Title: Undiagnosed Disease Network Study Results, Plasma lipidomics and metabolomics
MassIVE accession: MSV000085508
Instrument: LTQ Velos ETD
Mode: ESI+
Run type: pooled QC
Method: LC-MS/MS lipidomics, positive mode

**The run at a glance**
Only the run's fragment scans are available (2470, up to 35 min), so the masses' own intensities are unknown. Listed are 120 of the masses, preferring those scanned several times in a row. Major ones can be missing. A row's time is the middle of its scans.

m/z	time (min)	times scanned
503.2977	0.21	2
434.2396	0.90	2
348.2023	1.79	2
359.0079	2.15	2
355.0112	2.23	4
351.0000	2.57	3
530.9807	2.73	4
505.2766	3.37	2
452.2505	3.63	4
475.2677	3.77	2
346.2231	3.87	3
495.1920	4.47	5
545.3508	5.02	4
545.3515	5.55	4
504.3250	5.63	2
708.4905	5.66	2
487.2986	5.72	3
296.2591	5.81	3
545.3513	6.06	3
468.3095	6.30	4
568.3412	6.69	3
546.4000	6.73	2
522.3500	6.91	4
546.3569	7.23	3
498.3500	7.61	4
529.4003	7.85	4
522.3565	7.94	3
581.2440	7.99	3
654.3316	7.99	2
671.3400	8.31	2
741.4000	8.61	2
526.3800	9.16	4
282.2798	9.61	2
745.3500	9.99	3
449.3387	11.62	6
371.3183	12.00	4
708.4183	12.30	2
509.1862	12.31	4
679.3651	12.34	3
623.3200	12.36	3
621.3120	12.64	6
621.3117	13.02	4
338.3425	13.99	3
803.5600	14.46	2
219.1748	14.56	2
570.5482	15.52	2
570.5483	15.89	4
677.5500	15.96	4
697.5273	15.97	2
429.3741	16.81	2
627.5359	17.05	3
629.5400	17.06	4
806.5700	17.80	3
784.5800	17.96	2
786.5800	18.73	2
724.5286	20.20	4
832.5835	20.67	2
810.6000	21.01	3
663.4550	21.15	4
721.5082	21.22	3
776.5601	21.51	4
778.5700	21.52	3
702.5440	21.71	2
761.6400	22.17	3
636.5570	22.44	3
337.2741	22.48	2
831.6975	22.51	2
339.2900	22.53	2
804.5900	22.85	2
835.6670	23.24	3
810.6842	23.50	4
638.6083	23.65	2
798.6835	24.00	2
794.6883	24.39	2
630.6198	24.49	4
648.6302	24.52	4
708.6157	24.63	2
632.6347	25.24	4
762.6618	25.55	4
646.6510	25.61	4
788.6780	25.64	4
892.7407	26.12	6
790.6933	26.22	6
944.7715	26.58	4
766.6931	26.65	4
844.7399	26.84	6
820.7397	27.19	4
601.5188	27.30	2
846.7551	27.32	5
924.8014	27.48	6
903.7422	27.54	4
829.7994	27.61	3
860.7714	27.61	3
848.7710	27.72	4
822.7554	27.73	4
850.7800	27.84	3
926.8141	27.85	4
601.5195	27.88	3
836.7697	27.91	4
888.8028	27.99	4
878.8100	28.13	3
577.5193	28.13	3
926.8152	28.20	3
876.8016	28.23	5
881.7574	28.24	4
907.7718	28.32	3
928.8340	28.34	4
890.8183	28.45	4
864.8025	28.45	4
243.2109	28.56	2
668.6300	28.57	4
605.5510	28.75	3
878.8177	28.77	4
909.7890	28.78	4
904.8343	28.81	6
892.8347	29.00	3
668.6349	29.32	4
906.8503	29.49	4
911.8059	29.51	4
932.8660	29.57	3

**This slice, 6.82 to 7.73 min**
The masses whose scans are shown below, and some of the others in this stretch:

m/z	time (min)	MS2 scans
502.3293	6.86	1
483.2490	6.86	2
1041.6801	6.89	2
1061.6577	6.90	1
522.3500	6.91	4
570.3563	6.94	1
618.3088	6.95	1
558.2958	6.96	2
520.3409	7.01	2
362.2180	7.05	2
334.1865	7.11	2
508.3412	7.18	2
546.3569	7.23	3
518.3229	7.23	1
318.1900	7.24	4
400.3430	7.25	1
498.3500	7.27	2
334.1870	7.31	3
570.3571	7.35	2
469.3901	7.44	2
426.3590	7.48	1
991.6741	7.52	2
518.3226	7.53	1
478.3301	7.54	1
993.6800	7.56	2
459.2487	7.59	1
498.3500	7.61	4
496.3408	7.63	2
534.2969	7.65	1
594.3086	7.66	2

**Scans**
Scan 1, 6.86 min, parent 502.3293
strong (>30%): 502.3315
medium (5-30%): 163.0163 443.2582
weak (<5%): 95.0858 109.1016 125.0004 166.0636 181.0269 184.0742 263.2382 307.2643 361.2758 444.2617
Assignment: Likely the lipid LPC O-18:4 (C26H48NO6P, [M+H]+).
Peak formulas, by exact mass:
  502.3315 precursor
  443.2582 C23H40O6P+
  361.2758 C23H37O3+
  263.2382 C18H31O+
  184.0742 C5H15NO4P+
  181.0269 C5H10O5P+
  163.0163 C5H8O4P+
  125.0004 C2H6O4P+
  95.0858 C7H11+

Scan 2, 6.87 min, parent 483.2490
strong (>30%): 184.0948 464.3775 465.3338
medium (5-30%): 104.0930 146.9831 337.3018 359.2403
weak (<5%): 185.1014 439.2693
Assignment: Tentative composition C23H41NaO7P+. Another ion of the same compound would help confirm this. Some main peaks are unassigned, so the spectrum may be mixed.

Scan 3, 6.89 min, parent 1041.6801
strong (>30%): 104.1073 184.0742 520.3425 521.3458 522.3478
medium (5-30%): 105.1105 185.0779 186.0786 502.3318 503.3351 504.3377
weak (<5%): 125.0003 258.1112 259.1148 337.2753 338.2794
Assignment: Tentative composition C52H101N2O14P2+. What was isolated is the M+2 isotope of that ion.

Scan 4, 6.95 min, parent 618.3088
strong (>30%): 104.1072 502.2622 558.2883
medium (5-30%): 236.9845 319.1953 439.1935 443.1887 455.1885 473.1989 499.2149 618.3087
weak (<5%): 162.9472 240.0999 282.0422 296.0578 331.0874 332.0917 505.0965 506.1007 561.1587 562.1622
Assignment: Neutral losses: C2H4O2 to 558.2883. By mass alone: 104.1072 C5H14NO+. No formula scored well. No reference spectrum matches.

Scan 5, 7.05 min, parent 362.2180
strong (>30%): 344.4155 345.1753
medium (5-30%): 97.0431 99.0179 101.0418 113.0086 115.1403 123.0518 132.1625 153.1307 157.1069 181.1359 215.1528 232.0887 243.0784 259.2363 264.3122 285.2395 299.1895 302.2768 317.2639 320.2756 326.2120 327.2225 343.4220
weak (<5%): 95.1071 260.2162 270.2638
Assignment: Composition C17H32NO7+; not identified further. A better scan would help confirm this.

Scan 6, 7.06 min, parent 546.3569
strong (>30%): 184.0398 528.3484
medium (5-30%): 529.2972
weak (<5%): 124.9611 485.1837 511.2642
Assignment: Tentatively the lipid LPC 20:3 (C28H52NO7P, [M+H]+). A better scan would help confirm this.
Peak formulas, by exact mass:
  528.3484 C28H51NO6P+
  184.0398 C11H6NO2+

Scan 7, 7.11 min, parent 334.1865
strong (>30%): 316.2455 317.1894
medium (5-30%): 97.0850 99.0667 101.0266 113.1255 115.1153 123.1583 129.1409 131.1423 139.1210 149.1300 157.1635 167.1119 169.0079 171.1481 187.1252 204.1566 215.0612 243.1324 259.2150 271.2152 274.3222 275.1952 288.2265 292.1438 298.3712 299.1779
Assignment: Tentative composition C15H28NO7+. A better scan would help confirm this.

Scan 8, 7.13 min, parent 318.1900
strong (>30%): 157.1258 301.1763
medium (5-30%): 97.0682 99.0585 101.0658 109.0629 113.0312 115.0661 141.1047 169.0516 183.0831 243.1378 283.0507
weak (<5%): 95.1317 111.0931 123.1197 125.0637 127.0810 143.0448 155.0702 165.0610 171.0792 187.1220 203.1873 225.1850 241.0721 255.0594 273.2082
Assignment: Composition C15H28NO6+; not identified further. A better scan would help confirm this. Some main peaks are unassigned, so the spectrum may be mixed.

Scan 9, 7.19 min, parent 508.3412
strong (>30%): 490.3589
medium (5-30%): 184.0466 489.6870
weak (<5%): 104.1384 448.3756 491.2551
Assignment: Tentative composition C25H51NO7P+. Some main peaks are unassigned, so the spectrum may be mixed.

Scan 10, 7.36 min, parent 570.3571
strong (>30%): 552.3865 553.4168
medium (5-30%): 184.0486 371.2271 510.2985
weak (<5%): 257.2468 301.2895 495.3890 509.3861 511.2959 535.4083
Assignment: Composition C30H53NO7P+; not identified further. A better scan would help confirm this. Some main peaks are unassigned, so the spectrum may be mixed.

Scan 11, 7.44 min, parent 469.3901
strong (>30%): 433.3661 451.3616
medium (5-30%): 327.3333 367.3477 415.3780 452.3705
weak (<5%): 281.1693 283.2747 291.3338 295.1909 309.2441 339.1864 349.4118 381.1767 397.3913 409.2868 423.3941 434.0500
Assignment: Tentative composition C28H53O5+. A better scan would help confirm this.

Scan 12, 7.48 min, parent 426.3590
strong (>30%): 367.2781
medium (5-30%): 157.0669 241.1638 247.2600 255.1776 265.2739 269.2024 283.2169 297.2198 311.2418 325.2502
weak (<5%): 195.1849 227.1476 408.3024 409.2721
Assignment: Composition C25H48NO4+; not identified further. A better scan would help confirm this.

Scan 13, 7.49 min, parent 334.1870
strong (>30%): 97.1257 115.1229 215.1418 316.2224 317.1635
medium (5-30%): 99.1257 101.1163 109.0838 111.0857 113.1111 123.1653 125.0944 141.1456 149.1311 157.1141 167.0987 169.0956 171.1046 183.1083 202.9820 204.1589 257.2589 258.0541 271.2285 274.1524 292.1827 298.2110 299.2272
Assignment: Composition C15H28NO7+; not identified further. A better scan would help confirm this.

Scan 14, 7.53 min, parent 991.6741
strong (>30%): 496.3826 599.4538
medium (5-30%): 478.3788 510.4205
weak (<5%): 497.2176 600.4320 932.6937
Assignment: Composition C48H101N2O14P2+; not identified further. A better scan would help confirm this.
Peak formulas, by exact mass:
  599.4538 C34H63O8+
  510.4205 C27H62NO3P2+

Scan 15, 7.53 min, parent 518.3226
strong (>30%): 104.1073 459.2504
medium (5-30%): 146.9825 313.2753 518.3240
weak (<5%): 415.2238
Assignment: Likely the lipid LPC 16:0 (C24H50NO7P, [M+Na]+).
Peak formulas, by exact mass:
  518.3240 precursor
  459.2504 C21H41NaO7P+
  313.2753 C19H37O3+
  146.9825 C2H5NaO4P+
  104.1073 C5H14NO+

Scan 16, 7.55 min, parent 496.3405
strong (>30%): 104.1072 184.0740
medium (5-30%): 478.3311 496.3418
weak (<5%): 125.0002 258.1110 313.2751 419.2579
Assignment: [M+H]+ of LPC 16:0, C24H50NO7P (rule-based lipid annotation).
Peak formulas, by exact mass:
  496.3418 precursor
  478.3311 C24H49NO6P+
  184.0740 C5H15NO4P+
  104.1072 C5H14NO+

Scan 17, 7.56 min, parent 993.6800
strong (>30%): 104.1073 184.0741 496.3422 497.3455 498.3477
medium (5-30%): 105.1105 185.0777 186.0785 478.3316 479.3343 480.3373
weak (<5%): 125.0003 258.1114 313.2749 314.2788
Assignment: Tentative composition C48H101N2O14P2+. What was isolated is the M+2 isotope of that ion.

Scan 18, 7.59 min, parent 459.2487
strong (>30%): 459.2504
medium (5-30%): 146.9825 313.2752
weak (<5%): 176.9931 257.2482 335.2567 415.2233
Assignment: [M+Na]+ of C21H41O7P; a weak lead is C=COP(=O)(O)OCC(O)COC(=O)CCCCCCCCCCCCCCC or something close to it. Class: Glycerophospholipids.
Peak formulas, by exact mass:
  459.2504 precursor
  415.2233 C19H37NaO6P+
  313.2752 C19H37O3+
  146.9825 C2H5NaO4P+
Possible structures for C21H41O7P [M+Na]+ (probability):
  C=COP(=O)(O)OCC(O)COC(=O)CCCCCCCCCCCCCCC: 0.25
  CCCCCCCCCCCCCCCC(=O)OCC(O)COP1(=O)OCCO1 (in silico): 0.10
  none of these: 0.65

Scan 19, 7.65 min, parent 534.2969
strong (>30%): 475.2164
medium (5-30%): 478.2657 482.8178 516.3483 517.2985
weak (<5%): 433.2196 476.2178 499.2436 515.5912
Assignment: Comes out with scan 16, and together they fit one molecule, C24H50NO7P, as [M+H]+ there and [M+K]+ here. The ion is then C24H50KNO7P+.

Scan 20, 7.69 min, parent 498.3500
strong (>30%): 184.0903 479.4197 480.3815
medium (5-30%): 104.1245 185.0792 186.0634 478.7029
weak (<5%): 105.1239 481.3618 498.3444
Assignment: Tentative composition C24H51NO7P+. What was isolated is the M+2 isotope of that ion.

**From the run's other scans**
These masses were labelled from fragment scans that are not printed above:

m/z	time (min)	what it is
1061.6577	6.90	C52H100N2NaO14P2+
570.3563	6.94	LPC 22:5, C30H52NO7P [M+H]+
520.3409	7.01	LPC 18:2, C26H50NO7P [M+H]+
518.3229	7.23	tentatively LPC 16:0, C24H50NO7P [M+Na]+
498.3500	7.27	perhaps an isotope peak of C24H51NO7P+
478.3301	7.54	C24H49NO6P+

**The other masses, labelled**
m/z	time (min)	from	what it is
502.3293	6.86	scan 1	likely LPC O-18:4, C26H48NO6P [M+H]+
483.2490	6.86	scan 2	tentatively C23H41NaO7P+ (the spectrum may be mixed)
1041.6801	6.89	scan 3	perhaps an isotope peak of C52H101N2O14P2+
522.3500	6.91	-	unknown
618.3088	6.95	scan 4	unknown
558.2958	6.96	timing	probably [M+K]+ of the molecule that gives 520.3409 (LPC 18:2)
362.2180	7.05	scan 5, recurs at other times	probably C17H32NO7+ (perhaps background, or a peak's tail)
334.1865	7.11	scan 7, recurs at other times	tentatively C15H28NO7+ (perhaps background, or a peak's tail)
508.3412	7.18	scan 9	tentatively C25H51NO7P+ (the spectrum may be mixed)
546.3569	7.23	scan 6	tentatively LPC 20:3, C28H52NO7P [M+H]+
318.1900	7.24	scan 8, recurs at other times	probably C15H28NO6+ (the spectrum may be mixed) (perhaps background, or a peak's tail)
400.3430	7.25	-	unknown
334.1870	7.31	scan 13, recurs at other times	probably C15H28NO7+ (perhaps background, or a peak's tail)
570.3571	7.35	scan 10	probably C30H53NO7P+ (the spectrum may be mixed)
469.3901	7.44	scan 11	tentatively C28H53O5+
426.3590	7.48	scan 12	probably C25H48NO4+
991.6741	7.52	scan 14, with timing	probably [2M+H]+ of the molecule that gives 518.3226 (likely LPC 16:0)
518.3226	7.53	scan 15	likely LPC 16:0, C24H50NO7P [M+Na]+
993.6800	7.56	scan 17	perhaps an isotope peak of C48H101N2O14P2+
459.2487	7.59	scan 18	tentatively C=COP(=O)(O)OCC(O)COC(=O)CCCCCCCCCCCCCCC or an isomer, C21H41O7P [M+Na]+
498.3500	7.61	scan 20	perhaps an isotope peak of C24H51NO7P+
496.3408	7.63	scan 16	LPC 16:0, C24H50NO7P [M+H]+
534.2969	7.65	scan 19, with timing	probably [M+K]+ of the molecule that gives 496.3408 (LPC 16:0)
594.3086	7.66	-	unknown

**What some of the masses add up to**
- At 7.01 min, 2 masses probably come from one molecule, LPC 18:2 (C26H50NO7P): 520.3409 [M+H]+ and 558.2958 [M+K]+.
- At 7.53 min, 2 masses probably come from one molecule, likely LPC 16:0 (C24H50NO7P): 518.3226 [M+Na]+ and 991.6741 [2M+H]+.
- At 7.63 min, 2 masses probably come from one molecule, LPC 16:0 (C24H50NO7P): 496.3408 [M+H]+ and 534.2969 [M+K]+.